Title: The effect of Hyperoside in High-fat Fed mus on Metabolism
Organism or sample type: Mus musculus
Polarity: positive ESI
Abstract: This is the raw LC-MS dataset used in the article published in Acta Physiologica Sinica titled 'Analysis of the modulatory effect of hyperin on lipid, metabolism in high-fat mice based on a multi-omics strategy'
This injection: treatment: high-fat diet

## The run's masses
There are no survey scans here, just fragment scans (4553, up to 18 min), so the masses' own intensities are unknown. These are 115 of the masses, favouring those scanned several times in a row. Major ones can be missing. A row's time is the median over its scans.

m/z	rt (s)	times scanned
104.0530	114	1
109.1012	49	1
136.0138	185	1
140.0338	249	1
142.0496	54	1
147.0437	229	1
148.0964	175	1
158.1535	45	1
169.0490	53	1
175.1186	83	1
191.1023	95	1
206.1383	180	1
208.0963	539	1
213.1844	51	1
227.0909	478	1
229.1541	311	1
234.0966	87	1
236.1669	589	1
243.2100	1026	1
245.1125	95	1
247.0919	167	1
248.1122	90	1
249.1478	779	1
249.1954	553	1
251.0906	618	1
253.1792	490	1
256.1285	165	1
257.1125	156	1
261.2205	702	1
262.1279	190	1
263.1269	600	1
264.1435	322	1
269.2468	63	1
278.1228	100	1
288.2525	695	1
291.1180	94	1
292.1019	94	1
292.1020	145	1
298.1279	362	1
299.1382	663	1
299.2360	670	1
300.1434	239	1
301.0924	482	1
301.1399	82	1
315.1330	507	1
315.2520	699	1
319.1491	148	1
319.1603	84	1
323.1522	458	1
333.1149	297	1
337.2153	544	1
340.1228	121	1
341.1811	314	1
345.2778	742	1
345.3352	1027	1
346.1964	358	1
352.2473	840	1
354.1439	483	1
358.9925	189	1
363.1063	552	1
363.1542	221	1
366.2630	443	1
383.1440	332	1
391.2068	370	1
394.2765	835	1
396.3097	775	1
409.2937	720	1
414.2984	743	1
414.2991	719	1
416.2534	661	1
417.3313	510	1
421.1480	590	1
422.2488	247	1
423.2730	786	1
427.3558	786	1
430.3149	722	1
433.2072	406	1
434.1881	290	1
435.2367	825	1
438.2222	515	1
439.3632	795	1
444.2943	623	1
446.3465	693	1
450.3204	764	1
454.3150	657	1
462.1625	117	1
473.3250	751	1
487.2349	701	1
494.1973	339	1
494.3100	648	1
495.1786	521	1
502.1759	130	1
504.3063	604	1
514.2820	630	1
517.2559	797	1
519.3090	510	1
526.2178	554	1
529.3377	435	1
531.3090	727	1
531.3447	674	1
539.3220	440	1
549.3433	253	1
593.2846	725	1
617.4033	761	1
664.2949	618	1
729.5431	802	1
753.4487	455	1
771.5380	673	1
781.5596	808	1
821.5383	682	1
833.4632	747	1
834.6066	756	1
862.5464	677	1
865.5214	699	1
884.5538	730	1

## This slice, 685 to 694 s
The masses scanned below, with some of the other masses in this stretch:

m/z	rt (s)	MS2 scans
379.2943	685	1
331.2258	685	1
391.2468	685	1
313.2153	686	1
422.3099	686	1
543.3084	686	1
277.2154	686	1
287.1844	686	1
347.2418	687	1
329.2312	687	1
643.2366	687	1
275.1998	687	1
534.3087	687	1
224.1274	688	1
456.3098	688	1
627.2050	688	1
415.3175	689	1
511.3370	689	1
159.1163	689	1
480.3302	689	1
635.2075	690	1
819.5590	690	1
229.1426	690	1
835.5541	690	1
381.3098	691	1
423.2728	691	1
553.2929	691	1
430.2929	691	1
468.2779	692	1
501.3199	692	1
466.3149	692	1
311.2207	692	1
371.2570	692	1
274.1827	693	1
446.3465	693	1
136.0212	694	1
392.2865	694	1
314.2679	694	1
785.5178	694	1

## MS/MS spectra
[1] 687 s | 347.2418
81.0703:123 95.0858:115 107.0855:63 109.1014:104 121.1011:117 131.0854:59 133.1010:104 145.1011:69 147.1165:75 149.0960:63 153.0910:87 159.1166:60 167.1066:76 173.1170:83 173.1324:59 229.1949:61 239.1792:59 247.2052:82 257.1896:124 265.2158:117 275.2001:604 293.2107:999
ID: Likely formula C18H34O6 ([M+H]+, ion C18H35O6+). Likely class: Fatty Acyls.
Assigned peaks:
  293.2107 C18H29O3+ (3 H2O lost)
  275.2001 C18H27O2+
  265.2158 C17H29O2+
  257.1896 C18H25O+
  247.2052 C17H27O+
  229.1949 C17H25+
  173.1324 C13H17+
  173.1170 C9H17O3+
  167.1066 C10H15O2+
  159.1166 C12H15+
  153.0910 C9H13O2+
  149.0960 C10H13O+
  147.1165 C11H15+
  145.1011 C11H13+
  133.1010 C10H13+
  131.0854 C10H11+
  121.1011 C9H13+
  109.1014 C8H13+
  107.0855 C8H11+
  95.0858 C7H11+
  81.0703 C6H9+

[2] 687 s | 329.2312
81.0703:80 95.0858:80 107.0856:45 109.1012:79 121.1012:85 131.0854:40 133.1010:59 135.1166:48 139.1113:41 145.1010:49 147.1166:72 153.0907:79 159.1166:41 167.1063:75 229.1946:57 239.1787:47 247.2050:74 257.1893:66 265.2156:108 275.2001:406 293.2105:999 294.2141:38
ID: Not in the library, but it fragments like 3a-7,12-diketo-cholanic-acid (CC(CCC(=O)O)C1CCC2C3C(=O)CC4CC(O)CCC4(C)C3CC(=O)C12C) offset by -76.0313 = -C6H4. Likely C18H32O5, observed as [M+H]+. The scaffold is a hypothesis.
Assigned peaks:
  293.2105 C18H29O3+ (2 H2O lost)
  275.2001 C18H27O2+ (3 H2O lost)
  265.2156 C17H29O2+ (CH2O2 + H2O lost)
  257.1893 C18H25O+
  247.2050 C17H27O+
  229.1946 C17H25+
  167.1063 C10H15O2+
  159.1166 C12H15+
  147.1166 C11H15+
  145.1010 C11H13+
  139.1113 C9H15O+
  135.1166 C10H15+
  133.1010 C10H13+
  131.0854 C10H11+
  121.1012 C9H13+
  109.1012 C8H13+
  107.0856 C8H11+
  95.0858 C7H11+
  81.0703 C6H9+

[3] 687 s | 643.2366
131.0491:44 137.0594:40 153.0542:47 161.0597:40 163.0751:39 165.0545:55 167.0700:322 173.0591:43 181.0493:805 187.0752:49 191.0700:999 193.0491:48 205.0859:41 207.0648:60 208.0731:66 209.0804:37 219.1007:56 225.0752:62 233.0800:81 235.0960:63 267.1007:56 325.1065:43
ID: [M+H]+ of HDPP-syringaresinol (C33H38O13); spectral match. COc1cc(C(=O)C(CO)Oc2c(OC)cc(C3OCC4C(c5cc(OC)c(O)c(OC)c5)OCC34)cc2OC)cc(OC)c1O.
Assigned peaks:
  325.1065 C19H17O5+
  267.1007 C17H15O3+
  235.0960 C13H15O4+
  233.0800 C13H13O4+
  225.0752 C11H13O5+ (*C(CO)C(=O)c1cc(OC)c(O)c(OC)c1)
  219.1007 C13H15O3+
  209.0804 C11H13O4+
  207.0648 C11H11O4+
  205.0859 C12H13O3+
  191.0700 C11H11O3+
  187.0752 C12H11O2+
  181.0493 C9H9O4+ (*C(=O)c1cc(OC)c(O)c(OC)c1)
  173.0591 C11H9O2+
  167.0700 C9H11O3+
  165.0545 C9H9O3+
  163.0751 C10H11O2+
  161.0597 C10H9O2+
  153.0542 C8H9O3+ (*c1cc(OC)c(O)c(OC)c1)
  137.0594 C8H9O2+
  131.0491 C9H7O+

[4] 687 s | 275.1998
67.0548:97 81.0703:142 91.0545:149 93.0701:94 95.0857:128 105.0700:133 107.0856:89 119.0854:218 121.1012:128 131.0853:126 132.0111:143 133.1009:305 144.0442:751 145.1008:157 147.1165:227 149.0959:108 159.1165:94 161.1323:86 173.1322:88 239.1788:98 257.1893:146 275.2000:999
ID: The ion is C18H27O2+.
Assigned peaks:
  275.2000 precursor
  257.1893 C18H25O+ (H2O lost)
  239.1788 C18H23+ (2 H2O lost)
  173.1322 C13H17+
  161.1323 C12H17+
  159.1165 C12H15+
  149.0959 C10H13O+
  147.1165 C11H15+
  145.1008 C11H13+
  133.1009 C10H13+
  131.0853 C10H11+
  121.1012 C9H13+
  119.0854 C9H11+
  107.0856 C8H11+
  105.0700 C8H9+
  95.0857 C7H11+
  93.0701 C7H9+
  91.0545 C7H7+
  81.0703 C6H9+
  67.0548 C5H7+

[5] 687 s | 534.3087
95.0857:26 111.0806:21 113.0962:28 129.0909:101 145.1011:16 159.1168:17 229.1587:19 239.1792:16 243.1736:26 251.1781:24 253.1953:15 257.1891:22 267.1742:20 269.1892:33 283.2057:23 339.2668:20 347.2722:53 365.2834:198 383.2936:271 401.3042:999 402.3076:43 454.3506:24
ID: Likely formula C26H44O8S ([M+NH4]+, ion C26H48NO8S+). Some main peaks are unassigned, so the spectrum may be mixed.

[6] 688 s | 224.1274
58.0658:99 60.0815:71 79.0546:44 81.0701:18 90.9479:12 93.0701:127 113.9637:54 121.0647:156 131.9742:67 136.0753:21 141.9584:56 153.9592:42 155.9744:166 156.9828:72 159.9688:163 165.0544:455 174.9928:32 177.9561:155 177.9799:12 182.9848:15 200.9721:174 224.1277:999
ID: Tentative composition C12H18NO3+.

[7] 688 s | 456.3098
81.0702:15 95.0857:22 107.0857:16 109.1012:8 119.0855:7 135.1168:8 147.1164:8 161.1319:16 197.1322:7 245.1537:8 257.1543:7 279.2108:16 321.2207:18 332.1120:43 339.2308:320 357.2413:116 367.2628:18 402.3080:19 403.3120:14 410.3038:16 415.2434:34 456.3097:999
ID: The ion is C28H42NO4+.
Assigned peaks:
  456.3097 precursor
  410.3038 C27H40NO2+ (CH2O2 lost)
  367.2628 C25H35O2+ (C3H7NO2 lost)
  357.2413 C23H33O3+ (C5H9NO lost)
  339.2308 C23H31O2+
  321.2207 C23H29O+
  279.2108 C21H27+
  161.1319 C12H17+
  107.0857 C8H11+
  95.0857 C7H11+
  81.0702 C6H9+

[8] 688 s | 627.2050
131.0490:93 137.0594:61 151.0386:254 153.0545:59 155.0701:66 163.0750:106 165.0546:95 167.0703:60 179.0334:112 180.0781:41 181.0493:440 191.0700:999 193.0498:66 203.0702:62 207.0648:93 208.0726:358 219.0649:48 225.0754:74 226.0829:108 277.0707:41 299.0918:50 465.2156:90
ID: Level 3: related to the [M+H]+ ion of HDPP-syringaresinol, COc1cc(C(=O)C(CO)Oc2c(OC)cc(C3OCC4C(c5cc(OC)c(O)c(OC)c5)OCC34)cc2OC)cc(OC)c1O, with -CH4 (-16.0313 Da). Ion C32H35O13+, neutral C32H34O13. The link is tentative.
Assigned peaks:
  226.0829 C11H14O5+•
  225.0754 C11H13O5+
  219.0649 C12H11O4+
  208.0726 C11H12O4+•
  207.0648 C11H11O4+
  203.0702 C12H11O3+
  193.0498 C10H9O4+
  191.0700 C11H11O3+
  181.0493 C9H9O4+
  179.0334 C9H7O4+
  167.0703 C9H11O3+
  165.0546 C9H9O3+
  163.0750 C10H11O2+
  155.0701 C8H11O3+
  153.0545 C8H9O3+
  151.0386 C8H7O3+
  137.0594 C8H9O2+
  131.0490 C9H7O+

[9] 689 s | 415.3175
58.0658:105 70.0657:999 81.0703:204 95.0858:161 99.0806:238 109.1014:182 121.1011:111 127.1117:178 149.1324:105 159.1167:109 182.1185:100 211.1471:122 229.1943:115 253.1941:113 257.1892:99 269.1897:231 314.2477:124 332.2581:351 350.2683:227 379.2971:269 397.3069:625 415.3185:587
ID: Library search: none. No formula scored well. Precursor loses H2O to 397.3069, 2 H2O to 379.2971. By mass alone: 159.1167 C12H15+, 149.1324 C11H17+, 127.1117 C8H15O+, 121.1011 C9H13+, 109.1014 C8H13+, 99.0806 C6H11O+, 95.0858 C7H11+, 81.0703 C6H9+.

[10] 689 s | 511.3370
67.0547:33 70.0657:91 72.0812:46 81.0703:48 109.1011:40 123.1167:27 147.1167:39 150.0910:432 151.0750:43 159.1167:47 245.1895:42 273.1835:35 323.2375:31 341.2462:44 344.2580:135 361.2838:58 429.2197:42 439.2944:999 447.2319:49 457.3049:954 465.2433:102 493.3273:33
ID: Likely formula C27H46N2O7 ([M+H]+, ion C27H47N2O7+).
Assigned peaks:
  457.3049 C27H41N2O4+ (3 H2O lost)
  439.2944 C27H39N2O3+
  361.2838 C22H37N2O2+
  344.2580 C22H34NO2+
  245.1895 C17H25O+
  159.1167 C12H15+
  151.0750 C9H11O2+
  150.0910 C9H12NO+
  81.0703 C6H9+
  72.0812 C4H10N+
  70.0657 C4H8N+

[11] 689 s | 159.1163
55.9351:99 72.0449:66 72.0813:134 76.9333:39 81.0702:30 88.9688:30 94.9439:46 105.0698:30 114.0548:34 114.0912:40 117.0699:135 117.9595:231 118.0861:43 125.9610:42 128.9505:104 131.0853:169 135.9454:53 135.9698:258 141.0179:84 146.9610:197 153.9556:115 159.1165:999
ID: The ion is C12H15+. Possibly formed in the source.

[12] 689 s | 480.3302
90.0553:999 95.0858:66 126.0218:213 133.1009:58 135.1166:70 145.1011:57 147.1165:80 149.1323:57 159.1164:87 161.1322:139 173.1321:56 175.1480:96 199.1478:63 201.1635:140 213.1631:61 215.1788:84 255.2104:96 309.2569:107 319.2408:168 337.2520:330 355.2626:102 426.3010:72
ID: Likely formula C27H45NO6 ([M+H]+, ion C27H46NO6+). Likely class: Steroids and steroid derivatives.
Assigned peaks:
  426.3010 C27H40NO3+ (3 H2O lost)
  355.2626 C24H35O2+
  337.2520 C24H33O+
  319.2408 C24H31+
  255.2104 C19H27+
  215.1788 C16H23+
  213.1631 C16H21+
  201.1635 C15H21+
  199.1478 C15H19+
  175.1480 C13H19+
  173.1321 C13H17+
  161.1322 C12H17+
  159.1164 C12H15+
  149.1323 C11H17+
  147.1165 C11H15+
  145.1011 C11H13+
  135.1166 C10H15+
  133.1009 C10H13+
  95.0858 C7H11+
  90.0553 C3H8NO2+

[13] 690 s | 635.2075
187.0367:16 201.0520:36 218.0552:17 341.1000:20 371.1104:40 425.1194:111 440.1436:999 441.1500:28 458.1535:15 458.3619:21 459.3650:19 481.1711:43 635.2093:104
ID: Likely formula C32H36O12 ([M+Na]+, ion C32H36NaO12+). Likely class: Furanoid lignans.
Assigned peaks:
  635.2093 precursor
  481.1711 C23H29O11+
  440.1436 C22H25NaO8+•
  425.1194 C21H22NaO8+
  371.1104 C18H20NaO7+

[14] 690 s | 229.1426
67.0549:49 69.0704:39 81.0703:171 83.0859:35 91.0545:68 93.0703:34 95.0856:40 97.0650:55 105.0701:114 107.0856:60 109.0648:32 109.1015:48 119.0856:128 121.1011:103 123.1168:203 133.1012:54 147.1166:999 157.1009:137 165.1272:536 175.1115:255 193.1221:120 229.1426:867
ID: Probably FA 12:2;O2, C12H20O4, as [M+H]+.
Assigned peaks:
  229.1426 precursor
  193.1221 C12H17O2+ (2 H2O lost)
  175.1115 C12H15O+ (3 H2O lost)
  165.1272 C11H17O+ (CH2O2 + H2O lost)
  157.1009 C12H13+
  147.1166 C11H15+
  133.1012 C10H13+
  123.1168 C9H15+
  121.1011 C9H13+
  119.0856 C9H11+
  109.1015 C8H13+
  107.0856 C8H11+
  105.0701 C8H9+
  97.0650 C6H9O+
  95.0856 C7H11+
  91.0545 C7H7+
  81.0703 C6H9+
  67.0549 C5H7+

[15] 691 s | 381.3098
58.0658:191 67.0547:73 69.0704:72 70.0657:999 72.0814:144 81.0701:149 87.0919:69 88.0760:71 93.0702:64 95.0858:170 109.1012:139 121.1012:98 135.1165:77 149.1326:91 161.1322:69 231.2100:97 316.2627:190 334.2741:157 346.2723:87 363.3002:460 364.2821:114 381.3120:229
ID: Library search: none. No formula scored well. Precursor loses H2O to 363.3002. By mass alone: 161.1322 C12H17+, 149.1326 C11H17+, 135.1165 C10H15+, 121.1012 C9H13+, 109.1012 C8H13+, 95.0858 C7H11+, 93.0702 C7H9+, 88.0760 C4H10NO+, 87.0919 C4H11N2+, 81.0701 C6H9+.

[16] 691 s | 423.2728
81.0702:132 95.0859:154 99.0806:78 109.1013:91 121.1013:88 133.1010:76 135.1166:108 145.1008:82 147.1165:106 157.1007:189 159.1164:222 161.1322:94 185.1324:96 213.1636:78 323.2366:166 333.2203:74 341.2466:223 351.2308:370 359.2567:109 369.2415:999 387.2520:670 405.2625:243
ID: Level 3: related to the [M+H]+ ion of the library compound, CC(CCC(=O)O)C1CCC2C3C(=O)C(O)C4CC(O)CCC4(C)C3CCC12C, with +O (+15.9949 Da). Likely C24H38O6, observed as [M+H]+. Reads as an extra oxygen (hydroxylated or oxidized form). The formula is firmer than the structure.
Assigned peaks:
  405.2625 C24H37O5+ (H2O lost)
  387.2520 C24H35O4+ (2 H2O lost)
  369.2415 C24H33O3+ (3 H2O lost)
  351.2308 C24H31O2+
  341.2466 C23H33O2+
  333.2203 C24H29O+
  323.2366 C23H31O+
  185.1324 C14H17+
  161.1322 C12H17+
  159.1164 C12H15+
  157.1007 C12H13+
  147.1165 C11H15+
  145.1008 C11H13+
  135.1166 C10H15+
  133.1010 C10H13+
  121.1013 C9H13+
  109.1013 C8H13+
  95.0859 C7H11+
  81.0702 C6H9+

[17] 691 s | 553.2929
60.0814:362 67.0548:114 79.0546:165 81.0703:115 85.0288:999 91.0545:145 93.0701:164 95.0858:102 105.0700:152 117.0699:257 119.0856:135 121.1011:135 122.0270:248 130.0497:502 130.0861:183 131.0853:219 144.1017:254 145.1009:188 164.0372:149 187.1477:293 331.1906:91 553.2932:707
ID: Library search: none. No formula scored well. By mass alone: 145.1009 C11H13+, 144.1017 C7H14NO2+, 131.0853 C10H11+, 130.0861 C6H12NO2+, 130.0497 C5H8NO3+, 121.1011 C9H13+, 119.0856 C9H11+, 117.0699 C9H9+, 105.0700 C8H9+, 95.0858 C7H11+, 93.0701 C7H9+, 91.0545 C7H7+, 85.0288 C4H5O2+, 81.0703 C6H9+, 79.0546 C6H7+. Often a marker: 85.0288 (the acylcarnitine marker); isomers are possible.

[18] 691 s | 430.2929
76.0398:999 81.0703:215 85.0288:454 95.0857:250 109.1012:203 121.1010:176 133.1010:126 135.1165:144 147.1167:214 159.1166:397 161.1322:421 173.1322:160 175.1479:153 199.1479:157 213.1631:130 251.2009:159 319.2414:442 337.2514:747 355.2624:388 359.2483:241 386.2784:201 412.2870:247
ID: The ion is C26H40NO4+. Likely class: Steroids and steroid derivatives.
Assigned peaks:
  355.2624 C24H35O2+ (C2H5NO2 lost)
  337.2514 C24H33O+ (C2H7NO3 lost)
  319.2414 C24H31+
  251.2009 C16H27O2+
  213.1631 C16H21+
  199.1479 C15H19+
  175.1479 C13H19+
  173.1322 C13H17+
  161.1322 C12H17+
  159.1166 C12H15+
  147.1167 C11H15+
  135.1165 C10H15+
  133.1010 C10H13+
  121.1010 C9H13+
  109.1012 C8H13+
  95.0857 C7H11+
  85.0288 C4H5O2+
  81.0703 C6H9+
  76.0398 C2H6NO2+

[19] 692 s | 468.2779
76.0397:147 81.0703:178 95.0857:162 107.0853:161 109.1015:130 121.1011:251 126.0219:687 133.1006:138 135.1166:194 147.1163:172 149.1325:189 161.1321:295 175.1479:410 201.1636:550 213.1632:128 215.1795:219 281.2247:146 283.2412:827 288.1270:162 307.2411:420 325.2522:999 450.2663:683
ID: Level 2: C25H43NO6S | [M+H-H2O]+ | CC(CC(=O)NCCS(=O)(=O)O)C1CCC2C3C(O)CC4CC(O)CCC4(C)C3CCC12C.
Assigned peaks:
  450.2663 C25H40NO4S+ (H2O lost)
  325.2522 C23H33O+
  307.2411 C23H31+
  288.1270 C13H22NO4S+
  283.2412 C21H31+
  215.1795 C16H23+
  213.1632 C16H21+
  201.1636 C15H21+
  175.1479 C13H19+
  161.1321 C12H17+
  149.1325 C11H17+
  147.1163 C11H15+
  135.1166 C10H15+
  133.1006 C10H13+
  126.0219 C2H8NO3S+
  121.1011 C9H13+
  107.0853 C8H11+
  95.0857 C7H11+

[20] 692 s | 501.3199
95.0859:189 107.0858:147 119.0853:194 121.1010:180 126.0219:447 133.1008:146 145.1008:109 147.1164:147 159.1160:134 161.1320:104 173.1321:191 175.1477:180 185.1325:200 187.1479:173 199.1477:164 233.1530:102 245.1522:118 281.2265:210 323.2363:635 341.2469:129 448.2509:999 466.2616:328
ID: The ion is C30H45O6+.
Assigned peaks:
  341.2469 C23H33O2+
  323.2363 C23H31O+
  281.2265 C21H29+
  233.1530 C15H21O2+
  199.1477 C15H19+
  187.1479 C14H19+
  185.1325 C14H17+
  175.1477 C13H19+
  173.1321 C13H17+
  161.1320 C12H17+
  159.1160 C12H15+
  147.1164 C11H15+
  145.1008 C11H13+
  133.1008 C10H13+
  121.1010 C9H13+
  119.0853 C9H11+
  107.0858 C8H11+
  95.0859 C7H11+

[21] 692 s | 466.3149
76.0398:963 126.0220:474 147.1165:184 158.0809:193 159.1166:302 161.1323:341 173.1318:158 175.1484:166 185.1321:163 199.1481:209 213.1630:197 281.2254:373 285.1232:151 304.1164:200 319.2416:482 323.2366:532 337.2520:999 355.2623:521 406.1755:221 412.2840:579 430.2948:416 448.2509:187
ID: glycohyocholic acid, CC(CCC(=O)NCC(=O)O)C1CCC2C3C(O)C(O)C4CC(O)CCC4(C)C3CCC12C or a close isomer (C26H43NO6, [M+H]+). Likely class: Steroids and steroid derivatives.
Assigned peaks:
  430.2948 C26H40NO4+ (2 H2O lost)
  412.2840 C26H38NO3+ (3 H2O lost)
  355.2623 C24H35O2+
  337.2520 C24H33O+
  323.2366 C23H31O+
  319.2416 C24H31+
  213.1630 C16H21+
  199.1481 C15H19+
  185.1321 C14H17+
  175.1484 C13H19+
  173.1318 C13H17+
  161.1323 C12H17+
  159.1166 C12H15+
  158.0809 C7H12NO3+
  147.1165 C11H15+
  76.0398 C2H6NO2+
Candidates for C26H43NO6 [M+H]+, with the chance of each:
  glycohyocholic acid, CC(CCC(=O)NCC(=O)O)C1CCC2C3C(O)C(O)C4CC(O)CCC4(C)C3CCC12C: 33%
  not listed: 67%

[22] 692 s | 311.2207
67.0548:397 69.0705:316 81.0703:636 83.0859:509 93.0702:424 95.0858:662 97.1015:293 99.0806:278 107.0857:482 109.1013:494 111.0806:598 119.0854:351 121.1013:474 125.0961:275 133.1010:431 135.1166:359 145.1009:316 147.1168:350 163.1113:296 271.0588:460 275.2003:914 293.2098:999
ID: The ion is C18H31O4+.
Assigned peaks:
  275.2003 C18H27O2+ (2 H2O lost)
  163.1113 C11H15O+
  147.1168 C11H15+
  145.1009 C11H13+
  135.1166 C10H15+
  133.1010 C10H13+
  125.0961 C8H13O+
  121.1013 C9H13+
  119.0854 C9H11+
  111.0806 C7H11O+
  109.1013 C8H13+
  107.0857 C8H11+
  99.0806 C6H11O+
  97.1015 C7H13+
  95.0858 C7H11+
  93.0702 C7H9+
  83.0859 C6H11+
  81.0703 C6H9+
  69.0705 C5H9+
  67.0548 C5H7+

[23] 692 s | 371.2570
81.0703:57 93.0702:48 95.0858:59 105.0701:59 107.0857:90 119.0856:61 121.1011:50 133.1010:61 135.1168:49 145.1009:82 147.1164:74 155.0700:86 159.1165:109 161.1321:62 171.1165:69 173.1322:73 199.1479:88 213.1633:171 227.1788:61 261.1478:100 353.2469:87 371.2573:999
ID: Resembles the [M+H-2H2O]+ spectrum of 12-Ketolithocholic acid (CC(CCC(=O)O)C1CCC2C3CCC4CC(O)CCC4(C)C3CC(=O)C12C, m/z 355.2632); the precursor differs by +O. That gives C24H35O3+. The link is tentative.
Assigned peaks:
  371.2573 precursor
  353.2469 C24H33O2+ (H2O lost)
  261.1478 C16H21O3+
  227.1788 C17H23+
  213.1633 C16H21+
  199.1479 C15H19+
  173.1322 C13H17+
  171.1165 C13H15+
  161.1321 C12H17+
  159.1165 C12H15+
  147.1164 C11H15+
  145.1009 C11H13+
  135.1168 C10H15+
  133.1010 C10H13+
  121.1011 C9H13+
  119.0856 C9H11+
  107.0857 C8H11+
  105.0701 C8H9+
  95.0858 C7H11+

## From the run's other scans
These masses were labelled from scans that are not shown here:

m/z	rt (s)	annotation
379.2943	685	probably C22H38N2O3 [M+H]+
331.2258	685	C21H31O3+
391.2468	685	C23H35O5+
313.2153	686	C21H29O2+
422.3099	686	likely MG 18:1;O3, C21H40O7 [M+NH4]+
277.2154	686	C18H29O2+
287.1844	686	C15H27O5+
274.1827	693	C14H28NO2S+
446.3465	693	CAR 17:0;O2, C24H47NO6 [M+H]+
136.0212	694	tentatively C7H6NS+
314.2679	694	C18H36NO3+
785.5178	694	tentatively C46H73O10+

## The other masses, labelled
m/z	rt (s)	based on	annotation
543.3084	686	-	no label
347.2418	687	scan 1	probably C18H34O6 [M+H]+
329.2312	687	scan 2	probably C18H32O5 [M+H]+
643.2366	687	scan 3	putatively HDPP-syringaresinol, C33H38O13 [M+H]+
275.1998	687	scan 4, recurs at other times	C18H27O2+ (perhaps background, or a peak's tail)
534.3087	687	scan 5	probably C26H44O8S [M+NH4]+ (the spectrum may be mixed)
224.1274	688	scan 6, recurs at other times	tentatively C12H18NO3+ (perhaps background, or a peak's tail)
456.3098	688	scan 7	C28H42NO4+
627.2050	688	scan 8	probably C32H34O13 [M+H]+
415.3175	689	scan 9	no label
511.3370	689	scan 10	probably C27H46N2O7 [M+H]+
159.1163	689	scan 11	probably C12H15+
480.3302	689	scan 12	probably C27H45NO6 [M+H]+
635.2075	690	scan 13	probably C32H36O12 [M+Na]+
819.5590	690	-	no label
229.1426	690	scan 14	likely FA 12:2;O2, C12H20O4 [M+H]+
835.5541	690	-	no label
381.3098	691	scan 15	no label
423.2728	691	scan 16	probably C24H38O6 [M+H]+
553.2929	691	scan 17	no label
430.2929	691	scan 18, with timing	probably [M+H-2H2O]+ of the molecule that gives 466.3149 (glycohyocholic acid or an isomer)
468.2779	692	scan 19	putatively CC(CC(=O)NCCS(=O)(=O)O)C1CCC2C3C(O)CC4CC(O)CCC4(C)C3CCC12C, C25H43NO6S [M+H-H2O]+
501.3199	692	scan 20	C30H45O6+
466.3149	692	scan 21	glycohyocholic acid or an isomer, C26H43NO6 [M+H]+
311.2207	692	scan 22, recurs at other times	C18H31O4+ (perhaps background, or a peak's tail)
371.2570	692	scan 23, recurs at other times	C24H35O3+ (perhaps background, or a peak's tail)
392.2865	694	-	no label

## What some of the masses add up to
- At 692 s, 2 masses probably come from one molecule, glycohyocholic acid or an isomer (C26H43NO6): 466.3149 [M+H]+ and 430.2929 [M+H-2H2O]+.